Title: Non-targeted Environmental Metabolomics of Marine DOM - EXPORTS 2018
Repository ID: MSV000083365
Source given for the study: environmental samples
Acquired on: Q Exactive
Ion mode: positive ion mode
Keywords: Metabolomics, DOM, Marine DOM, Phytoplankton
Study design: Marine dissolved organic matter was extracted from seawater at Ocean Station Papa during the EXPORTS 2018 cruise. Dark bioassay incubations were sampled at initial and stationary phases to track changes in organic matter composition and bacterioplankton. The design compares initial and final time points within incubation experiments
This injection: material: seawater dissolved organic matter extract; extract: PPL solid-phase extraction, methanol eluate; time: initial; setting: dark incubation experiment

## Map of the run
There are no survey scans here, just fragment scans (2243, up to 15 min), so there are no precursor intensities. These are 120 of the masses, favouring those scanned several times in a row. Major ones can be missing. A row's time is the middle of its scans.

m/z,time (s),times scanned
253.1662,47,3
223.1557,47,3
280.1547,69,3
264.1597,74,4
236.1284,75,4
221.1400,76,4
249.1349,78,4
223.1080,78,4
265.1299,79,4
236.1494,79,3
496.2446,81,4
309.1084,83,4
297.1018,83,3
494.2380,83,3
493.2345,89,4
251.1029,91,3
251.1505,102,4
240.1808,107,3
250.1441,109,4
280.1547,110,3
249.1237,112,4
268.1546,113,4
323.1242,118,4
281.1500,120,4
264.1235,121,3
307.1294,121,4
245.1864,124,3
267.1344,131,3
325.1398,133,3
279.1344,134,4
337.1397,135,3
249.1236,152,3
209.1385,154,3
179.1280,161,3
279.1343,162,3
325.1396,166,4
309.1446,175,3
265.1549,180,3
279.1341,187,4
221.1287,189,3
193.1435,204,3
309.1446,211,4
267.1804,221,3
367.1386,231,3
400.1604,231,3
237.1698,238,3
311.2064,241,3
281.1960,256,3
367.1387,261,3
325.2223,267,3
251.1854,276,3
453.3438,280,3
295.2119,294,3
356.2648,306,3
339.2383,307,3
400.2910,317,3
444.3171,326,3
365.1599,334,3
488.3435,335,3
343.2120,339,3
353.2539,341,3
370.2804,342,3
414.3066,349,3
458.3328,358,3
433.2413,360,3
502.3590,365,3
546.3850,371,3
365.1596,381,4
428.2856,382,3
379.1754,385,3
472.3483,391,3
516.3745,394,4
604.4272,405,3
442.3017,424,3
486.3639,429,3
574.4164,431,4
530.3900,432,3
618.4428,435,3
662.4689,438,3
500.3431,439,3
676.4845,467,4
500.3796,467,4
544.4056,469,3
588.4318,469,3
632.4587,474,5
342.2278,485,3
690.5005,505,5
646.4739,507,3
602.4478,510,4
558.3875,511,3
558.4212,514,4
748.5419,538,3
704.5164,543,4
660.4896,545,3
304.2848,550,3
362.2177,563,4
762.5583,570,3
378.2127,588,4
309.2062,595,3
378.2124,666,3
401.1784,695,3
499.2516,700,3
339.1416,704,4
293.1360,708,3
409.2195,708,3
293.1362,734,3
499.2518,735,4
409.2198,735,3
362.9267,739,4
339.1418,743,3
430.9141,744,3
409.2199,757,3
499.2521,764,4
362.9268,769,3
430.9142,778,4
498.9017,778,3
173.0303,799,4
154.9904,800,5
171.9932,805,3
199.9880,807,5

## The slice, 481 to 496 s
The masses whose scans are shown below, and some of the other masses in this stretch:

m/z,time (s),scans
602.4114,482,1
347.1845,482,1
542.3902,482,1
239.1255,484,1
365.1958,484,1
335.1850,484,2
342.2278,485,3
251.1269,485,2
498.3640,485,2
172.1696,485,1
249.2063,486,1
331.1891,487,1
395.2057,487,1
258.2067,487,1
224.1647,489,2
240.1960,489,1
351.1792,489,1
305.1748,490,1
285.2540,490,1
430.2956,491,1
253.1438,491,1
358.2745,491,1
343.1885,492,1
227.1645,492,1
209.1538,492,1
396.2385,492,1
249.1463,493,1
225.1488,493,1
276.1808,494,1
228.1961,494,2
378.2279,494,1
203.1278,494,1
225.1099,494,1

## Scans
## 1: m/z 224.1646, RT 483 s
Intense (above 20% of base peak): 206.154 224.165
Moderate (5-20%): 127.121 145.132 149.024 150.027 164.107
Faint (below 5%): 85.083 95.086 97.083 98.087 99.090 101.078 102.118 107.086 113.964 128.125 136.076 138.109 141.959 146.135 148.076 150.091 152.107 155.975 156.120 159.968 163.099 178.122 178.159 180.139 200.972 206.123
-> Ion C13H22NO2+, likely [M+H]+ of C13H21NO2; structure open. This scan alone may not settle the call.
Assigned peaks: 150.091 C9H12NO+ loss of C4H10O | 152.107 C9H14NO+ loss of C4H8O | 164.107 C10H14NO+ loss of C3H8O | 178.122 C11H16NO+ loss of C2H6O | 206.154 C13H20NO+ loss of H2O | 224.165 C13H22NO2+ precursor

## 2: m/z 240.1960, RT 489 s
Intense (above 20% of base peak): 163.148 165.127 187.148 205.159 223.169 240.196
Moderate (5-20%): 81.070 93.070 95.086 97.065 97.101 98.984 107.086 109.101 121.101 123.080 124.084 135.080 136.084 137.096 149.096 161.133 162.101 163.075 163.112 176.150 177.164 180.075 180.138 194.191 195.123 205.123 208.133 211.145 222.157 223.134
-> Ion formula C14H26NO2+; adduct and structure open.
Assigned peaks: 81.070 C6H9+ | 93.070 C7H9+ | 95.086 C7H11+ | 97.065 C6H9O+ | 97.101 C7H13+ | 107.086 C8H11+ | 109.101 C8H13+ | 121.101 C9H13+ | 123.080 C8H11O+ | 137.096 C9H13O+ | 161.133 C12H17+ | 163.112 C11H15O+ | 163.148 C12H19+ loss of C2H7NO2 | 165.127 C11H17O+ loss of C3H9NO | 177.164 C13H21+ loss of CH5NO2 | 180.138 C11H18NO+ loss of C3H8O | 187.148 C14H19+ loss of 2 H2O + NH3 | 194.191 C13H24N+ loss of CH2O2 | 205.159 C14H21O+ loss of H2O + NH3 | 223.169 C14H23O2+ loss of NH3 | 240.196 C14H26NO2+ precursor

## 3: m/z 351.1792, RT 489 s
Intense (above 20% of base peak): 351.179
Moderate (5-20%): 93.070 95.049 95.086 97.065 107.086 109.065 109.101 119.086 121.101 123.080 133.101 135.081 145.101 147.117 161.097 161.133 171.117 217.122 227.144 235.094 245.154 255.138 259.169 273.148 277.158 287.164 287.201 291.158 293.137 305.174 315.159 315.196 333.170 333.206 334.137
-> Ion formula probably C19H27O6+. This scan alone may not settle the call.
Assigned peaks: 93.070 C7H9+ | 95.049 C6H7O+ | 95.086 C7H11+ | 97.065 C6H9O+ | 107.086 C8H11+ | 109.065 C7H9O+ | 109.101 C8H13+ | 119.086 C9H11+ | 121.101 C9H13+ | 123.080 C8H11O+ | 133.101 C10H13+ | 135.081 C9H11O+ | 145.101 C11H13+ | 147.117 C11H15+ | 161.097 C11H13O+ | 161.133 C12H17+ | 171.117 C13H15+ | 217.122 C14H17O2+ | 227.144 C16H19O+ | 245.154 C16H21O2+ | 255.138 C17H19O2+ | 259.169 C17H23O2+ loss of C2H4O4 | 273.148 C17H21O3+ loss of C2H6O3 | 287.164 C18H23O3+ loss of CH2O2 + H2O | 291.158 C17H23O4+ loss of C2H4O2 | 305.174 C18H25O4+ loss of CH2O2 | 315.159 C19H23O4+ loss of 2 H2O | 333.170 C19H25O5+ loss of H2O | 351.179 C19H27O6+ precursor

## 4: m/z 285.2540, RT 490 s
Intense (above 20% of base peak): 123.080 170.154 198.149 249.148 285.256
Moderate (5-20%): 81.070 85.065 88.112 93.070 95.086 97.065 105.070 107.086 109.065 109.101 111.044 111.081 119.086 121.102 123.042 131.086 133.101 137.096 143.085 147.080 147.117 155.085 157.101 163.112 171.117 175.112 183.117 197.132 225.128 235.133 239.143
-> Ion C16H33N2O2+, likely [M+H]+ of C16H32N2O2; structure open. This scan alone may not settle the call.
Assigned peaks: 81.070 C6H9+ | 85.065 C5H9O+ | 88.112 C5H14N+ | 93.070 C7H9+ | 95.086 C7H11+ | 97.065 C6H9O+ | 105.070 C8H9+ | 107.086 C8H11+ | 109.065 C7H9O+ | 109.101 C8H13+ | 111.044 C6H7O2+ | 111.081 C7H11O+ | 119.086 C9H11+ | 121.102 C9H13+ | 123.080 C8H11O+ | 131.086 C10H11+ | 133.101 C10H13+ | 137.096 C9H13O+ | 143.085 C11H11+ | 147.080 C10H11O+ | 147.117 C11H15+ | 170.154 C10H20NO+ | 198.149 C11H20NO2+ loss of C5H13N | 285.256 C16H33N2O2+ precursor

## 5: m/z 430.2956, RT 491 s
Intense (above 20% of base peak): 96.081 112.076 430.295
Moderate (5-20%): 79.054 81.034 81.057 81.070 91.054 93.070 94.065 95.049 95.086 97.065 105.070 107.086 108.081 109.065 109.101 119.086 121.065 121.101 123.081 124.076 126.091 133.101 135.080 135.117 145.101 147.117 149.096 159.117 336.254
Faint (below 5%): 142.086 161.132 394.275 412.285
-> Ion formula C26H40NO4+; adduct and structure open.
Assigned peaks: 79.054 C6H7+ | 81.034 C5H5O+ | 81.070 C6H9+ | 91.054 C7H7+ | 93.070 C7H9+ | 94.065 C6H8N+ | 95.049 C6H7O+ | 95.086 C7H11+ | 96.081 C6H10N+ | 97.065 C6H9O+ | 105.070 C8H9+ | 107.086 C8H11+ | 108.081 C7H10N+ | 109.065 C7H9O+ | 109.101 C8H13+ | 112.076 C6H10NO+ | 119.086 C9H11+ | 121.065 C8H9O+ | 121.101 C9H13+ | 123.081 C8H11O+ | 124.076 C7H10NO+ | 126.091 C7H12NO+ | 133.101 C10H13+ | 135.080 C9H11O+ | 135.117 C10H15+ | 142.086 C7H12NO2+ | 145.101 C11H13+ | 147.117 C11H15+ | 149.096 C10H13O+ | 159.117 C12H15+ | 161.132 C12H17+ | 336.254 C20H34NO3+ loss of C6H6O | 394.275 C26H36NO2+ loss of 2 H2O | 412.285 C26H38NO3+ loss of H2O | 430.295 C26H40NO4+ precursor

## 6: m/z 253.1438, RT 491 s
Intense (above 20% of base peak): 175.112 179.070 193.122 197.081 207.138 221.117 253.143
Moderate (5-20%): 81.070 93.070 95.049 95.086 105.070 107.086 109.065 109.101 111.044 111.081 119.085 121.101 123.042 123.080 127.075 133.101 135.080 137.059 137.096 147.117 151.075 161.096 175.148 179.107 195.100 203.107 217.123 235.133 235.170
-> Ion C14H21O4+, likely [M+H]+ of C14H20O4; structure open.
Assigned peaks: 81.070 C6H9+ | 93.070 C7H9+ | 95.049 C6H7O+ | 95.086 C7H11+ | 105.070 C8H9+ | 107.086 C8H11+ | 109.065 C7H9O+ | 109.101 C8H13+ | 111.044 C6H7O2+ | 111.081 C7H11O+ | 119.085 C9H11+ | 121.101 C9H13+ | 123.080 C8H11O+ | 127.075 C7H11O2+ | 133.101 C10H13+ | 135.080 C9H11O+ | 137.096 C9H13O+ | 147.117 C11H15+ | 151.075 C9H11O2+ | 161.096 C11H13O+ loss of C3H8O3 | 175.112 C12H15O+ loss of C2H6O3 | 175.148 C13H19+ loss of CH2O4 | 179.070 C10H11O3+ loss of C4H10O | 179.107 C11H15O2+ loss of C3H6O2 | 193.122 C12H17O2+ loss of C2H4O2 | 197.081 C10H13O4+ loss of C4H8 | 203.107 C13H15O2+ | 207.138 C13H19O2+ loss of CH2O2 | 217.123 C14H17O2+ loss of 2 H2O | 221.117 C13H17O3+ loss of CH4O | 235.133 C14H19O3+ loss of H2O | 253.143 C14H21O4+ precursor

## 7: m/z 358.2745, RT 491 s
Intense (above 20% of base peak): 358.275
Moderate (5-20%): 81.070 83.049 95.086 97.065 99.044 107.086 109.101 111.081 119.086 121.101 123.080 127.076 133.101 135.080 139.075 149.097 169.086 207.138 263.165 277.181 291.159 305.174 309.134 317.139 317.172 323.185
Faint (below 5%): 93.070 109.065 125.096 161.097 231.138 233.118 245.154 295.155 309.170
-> Fragments with one fitting formula: 149.097 C10H13O+, 135.080 C9H11O+, 133.101 C10H13+, 127.076 C7H11O2+, 125.096 C8H13O+, 123.080 C8H11O+, 121.101 C9H13+, 119.086 C9H11+, 111.081 C7H11O+, 109.101 C8H13+, 109.065 C7H9O+, 107.086 C8H11+, 99.044 C5H7O2+, 97.065 C6H9O+, 95.086 C7H11+, 93.070 C7H9+, 83.049 C5H7O+, 81.070 C6H9+.

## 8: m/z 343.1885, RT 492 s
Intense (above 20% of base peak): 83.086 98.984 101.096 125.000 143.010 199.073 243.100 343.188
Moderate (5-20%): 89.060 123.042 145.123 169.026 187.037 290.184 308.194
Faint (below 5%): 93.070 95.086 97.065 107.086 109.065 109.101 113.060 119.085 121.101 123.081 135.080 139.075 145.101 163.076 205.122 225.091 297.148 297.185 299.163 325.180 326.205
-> [M+H]+ of C14H31O7P; best candidate, uncertain: bis(2-butoxyethyl) 2-hydroxyethyl phosphate, CCCCOCCOP(=O)(OCCO)OCCOCCCC. Likely class: Organic phosphoric acids and derivatives.
Assigned peaks: 83.086 C6H11+ | 89.060 C4H9O2+ | 93.070 C7H9+ | 95.086 C7H11+ | 97.065 C6H9O+ | 98.984 H4O4P+ | 101.096 C6H13O+ | 107.086 C8H11+ | 109.065 C7H9O+ | 121.101 C9H13+ | 123.081 C8H11O+ | 125.000 C2H6O4P+ | 143.010 C2H8O5P+ | 145.123 C8H17O2+ | 169.026 C4H10O5P+ | 187.037 C4H12O6P+ | 199.073 C6H16O5P+ | 205.122 C13H17O2+ | 243.100 C8H20O6P+ | 299.163 C12H28O6P+ loss of C2H4O | 343.188 C14H32O7P+ precursor
Structure candidates for C14H31O7P [M+H]+, most likely first: 0.62 bis(2-butoxyethyl) 2-hydroxyethyl phosphate, CCCCOCCOP(=O)(OCCO)OCCOCCCC | 0.05 CCCCOCCOCCOP(=O)(O)OCCOCCCC (in silico) | 0.33 something else

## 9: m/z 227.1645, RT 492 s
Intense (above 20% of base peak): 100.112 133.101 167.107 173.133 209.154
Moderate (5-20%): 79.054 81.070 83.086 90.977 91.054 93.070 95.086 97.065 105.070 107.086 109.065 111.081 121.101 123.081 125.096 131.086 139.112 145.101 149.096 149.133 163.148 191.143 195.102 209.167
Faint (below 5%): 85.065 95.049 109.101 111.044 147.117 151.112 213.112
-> Ion C13H23O3+, likely [M+H]+ of C13H22O3; structure open.
Assigned peaks: 79.054 C6H7+ | 81.070 C6H9+ | 83.086 C6H11+ | 91.054 C7H7+ | 93.070 C7H9+ | 95.086 C7H11+ | 97.065 C6H9O+ | 105.070 C8H9+ | 107.086 C8H11+ | 109.065 C7H9O+ | 111.044 C6H7O2+ | 111.081 C7H11O+ | 121.101 C9H13+ | 123.081 C8H11O+ | 125.096 C8H13O+ | 131.086 C10H11+ | 133.101 C10H13+ | 139.112 C9H15O+ loss of C4H8O2 | 145.101 C11H13+ | 147.117 C11H15+ | 149.096 C10H13O+ | 149.133 C11H17+ loss of C2H6O3 | 151.112 C10H15O+ loss of C3H8O2 | 163.148 C12H19+ loss of CH2O2 + H2O | 167.107 C10H15O2+ loss of C3H8O | 173.133 C13H17+ loss of 3 H2O | 191.143 C13H19O+ loss of 2 H2O | 209.154 C13H21O2+ loss of H2O

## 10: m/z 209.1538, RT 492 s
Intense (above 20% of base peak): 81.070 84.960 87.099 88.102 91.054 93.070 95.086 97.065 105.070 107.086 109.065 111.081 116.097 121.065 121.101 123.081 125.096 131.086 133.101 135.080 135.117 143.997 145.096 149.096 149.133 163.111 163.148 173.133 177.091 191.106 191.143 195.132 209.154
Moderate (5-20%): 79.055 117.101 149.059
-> Comes out with scan 9, and together they fit one molecule, C13H22O3, as [M+H]+ there and [M+H-H2O]+ here. The ion is then C13H21O2+.
Assigned peaks: 79.055 C6H7+ | 81.070 C6H9+ | 91.054 C7H7+ | 93.070 C7H9+ | 95.086 C7H11+ | 97.065 C6H9O+ | 105.070 C8H9+ | 107.086 C8H11+ | 109.065 C7H9O+ | 111.081 C7H11O+ loss of C6H10O | 121.065 C8H9O+ loss of C5H12O | 121.101 C9H13+ loss of C4H8O2 | 123.081 C8H11O+ loss of C5H10O | 125.096 C8H13O+ loss of C5H8O | 131.086 C10H11+ | 133.101 C10H13+ loss of C3H8O2 | 135.080 C9H11O+ loss of C4H10O | 135.117 C10H15+ loss of C3H6O2 | 149.096 C10H13O+ loss of C3H8O | 149.133 C11H17+ loss of C2H4O2 | 163.148 C12H19+ loss of CH2O2 | 173.133 C13H17+ loss of 2 H2O | 191.143 C13H19O+ loss of H2O | 209.154 C13H21O2+ precursor

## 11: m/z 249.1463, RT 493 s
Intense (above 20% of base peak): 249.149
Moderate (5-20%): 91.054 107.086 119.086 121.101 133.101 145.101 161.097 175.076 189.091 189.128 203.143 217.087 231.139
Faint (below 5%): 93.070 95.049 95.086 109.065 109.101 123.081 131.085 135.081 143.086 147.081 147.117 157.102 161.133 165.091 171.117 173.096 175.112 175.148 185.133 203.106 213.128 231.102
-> Comes out with scan 9, and the two masses fit one molecule, C13H22O3, as [M+H]+ there and [M+Na]+ here. From this scan alone: Fragments with one fitting formula: 131.085 C10H11+, 123.081 C8H11O+, 121.101 C9H13+, 109.101 C8H13+, 109.065 C7H9O+, 107.086 C8H11+, 95.086 C7H11+, 95.049 C6H7O+, 93.070 C7H9+.

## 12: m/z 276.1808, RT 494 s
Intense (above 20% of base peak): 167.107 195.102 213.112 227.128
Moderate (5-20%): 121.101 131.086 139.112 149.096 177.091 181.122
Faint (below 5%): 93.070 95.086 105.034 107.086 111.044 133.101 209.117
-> Ion formula C13H26NO5+; adduct and structure open.
Assigned peaks: 95.086 C7H11+ | 107.086 C8H11+ | 121.101 C9H13+ | 131.086 C10H11+ | 139.112 C9H15O+ | 149.096 C10H13O+ | 167.107 C10H15O2+ | 177.091 C11H13O2+ | 181.122 C11H17O2+ | 195.102 C11H15O3+ | 213.112 C11H17O4+ | 227.128 C12H19O4+

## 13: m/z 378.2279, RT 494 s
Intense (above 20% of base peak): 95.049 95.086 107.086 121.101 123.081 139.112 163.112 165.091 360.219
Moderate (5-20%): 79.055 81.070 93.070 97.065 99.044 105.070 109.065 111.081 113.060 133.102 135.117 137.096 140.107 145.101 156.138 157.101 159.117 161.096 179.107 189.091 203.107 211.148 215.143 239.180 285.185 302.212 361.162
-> Ion formula C21H32NO5+; adduct and structure open.
Assigned peaks: 79.055 C6H7+ | 81.070 C6H9+ | 93.070 C7H9+ | 95.049 C6H7O+ | 95.086 C7H11+ | 97.065 C6H9O+ | 99.044 C5H7O2+ | 105.070 C8H9+ | 107.086 C8H11+ | 109.065 C7H9O+ | 111.081 C7H11O+ | 113.060 C6H9O2+ | 121.101 C9H13+ | 123.081 C8H11O+ | 133.102 C10H13+ | 135.117 C10H15+ | 137.096 C9H13O+ | 139.112 C9H15O+ | 140.107 C8H14NO+ | 145.101 C11H13+ | 156.138 C9H18NO+ | 157.101 C12H13+ | 159.117 C12H15+ | 161.096 C11H13O+ | 163.112 C11H15O+ | 165.091 C10H13O2+ | 179.107 C11H15O2+ | 189.091 C12H13O2+ | 203.107 C13H15O2+ | 211.148 C16H19+ | 215.143 C15H19O+ | 239.180 C18H23+ | 285.185 C19H25O2+ loss of C2H7NO3 | 302.212 C19H28NO2+ loss of C2H4O3

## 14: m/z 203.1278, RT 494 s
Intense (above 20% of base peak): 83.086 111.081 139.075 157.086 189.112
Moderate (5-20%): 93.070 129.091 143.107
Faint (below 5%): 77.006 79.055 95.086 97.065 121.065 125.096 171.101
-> Ion C10H19O4+, likely [M+H]+ of C10H18O4; structure open. Likely class: Fatty Acyls.
Assigned peaks: 83.086 C6H11+ | 93.070 C7H9+ | 111.081 C7H11O+ loss of C3H8O3 | 121.065 C8H9O+ | 125.096 C8H13O+ loss of C2H6O3 | 129.091 C7H13O2+ loss of C3H6O2 | 139.075 C8H11O2+ | 143.107 C8H15O2+ loss of C2H4O2 | 157.086 C8H13O3+ loss of C2H6O | 189.112 C9H17O4+ loss of CH2
Structure candidates for C10H18O4 [M+H]+, most likely first: 0.18 8-ethoxy-8-oxooctanoic acid, CCOC(=O)CCCCCCC(=O)O | 0.13 Dimethyl suberate, COC(=O)CCCCCCC(=O)OC | 0.09 Sebacic acid, O=C(O)CCCCCCCCC(=O)O | 0.08 COC(=O)CCCCCCCC(=O)O | 0.52 something else

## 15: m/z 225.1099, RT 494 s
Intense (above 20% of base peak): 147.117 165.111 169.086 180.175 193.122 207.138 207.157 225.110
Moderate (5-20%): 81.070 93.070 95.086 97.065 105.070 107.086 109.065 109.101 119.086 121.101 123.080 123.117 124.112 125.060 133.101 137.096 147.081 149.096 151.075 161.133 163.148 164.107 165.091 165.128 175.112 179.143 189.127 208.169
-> Elutes with scan 14, and the two masses fit one molecule, C10H18O4, as [M+H]+ there and [M+Na]+ here. That would make the ion C10H18NaO4+.

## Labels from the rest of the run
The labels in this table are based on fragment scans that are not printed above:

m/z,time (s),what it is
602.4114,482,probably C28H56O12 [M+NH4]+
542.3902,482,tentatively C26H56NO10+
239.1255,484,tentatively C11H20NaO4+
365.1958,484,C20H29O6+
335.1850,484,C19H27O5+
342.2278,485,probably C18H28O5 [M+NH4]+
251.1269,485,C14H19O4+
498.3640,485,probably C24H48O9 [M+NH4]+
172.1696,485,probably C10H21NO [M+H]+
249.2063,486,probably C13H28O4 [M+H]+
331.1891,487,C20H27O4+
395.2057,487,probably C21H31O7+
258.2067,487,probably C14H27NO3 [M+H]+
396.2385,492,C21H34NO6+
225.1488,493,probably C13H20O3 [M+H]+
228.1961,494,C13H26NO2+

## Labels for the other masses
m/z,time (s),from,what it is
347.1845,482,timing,probably [M+Na]+ of the molecule that gives 342.2278 (C18H28O5)
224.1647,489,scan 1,probably C13H21NO2 [M+H]+
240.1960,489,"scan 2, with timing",probably [M+H-H2O]+ of the molecule that gives 258.2067 (C14H27NO3)
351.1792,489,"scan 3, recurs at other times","tentatively C19H27O6+ (perhaps background, or a peak's tail)"
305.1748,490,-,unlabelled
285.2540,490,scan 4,probably C16H32N2O2 [M+H]+
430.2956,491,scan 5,C26H40NO4+
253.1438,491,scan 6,probably C14H20O4 [M+H]+
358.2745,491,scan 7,unlabelled
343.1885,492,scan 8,"tentatively bis(2-butoxyethyl) 2-hydroxyethyl phosphate, C14H31O7P [M+H]+, usually a lab contaminant"
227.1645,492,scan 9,probably C13H22O3 [M+H]+
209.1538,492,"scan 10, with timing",probably [M+H-H2O]+ of the molecule that gives 227.1645 (C13H22O3)
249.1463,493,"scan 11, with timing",probably [M+Na]+ of the molecule that gives 227.1645 (C13H22O3)
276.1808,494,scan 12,C13H26NO5+
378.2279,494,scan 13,C21H32NO5+
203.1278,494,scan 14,probably C10H18O4 [M+H]+
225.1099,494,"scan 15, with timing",probably [M+Na]+ of the molecule that gives 203.1278 (C10H18O4)

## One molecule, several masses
- At 485 s, 2 masses probably come from one molecule, C18H28O5: 342.2278 [M+NH4]+ and 347.1845 [M+Na]+.
- At 487 s, 2 masses probably come from one molecule, C14H27NO3: 258.2067 [M+H]+ and 240.1960 [M+H-H2O]+.
- At 492 s, 3 masses probably come from one molecule, C13H22O3: 227.1645 [M+H]+, 249.1463 [M+Na]+ and 209.1538 [M+H-H2O]+.
- At 494 s, 2 masses probably come from one molecule, C10H18O4: 203.1278 [M+H]+ and 225.1099 [M+Na]+.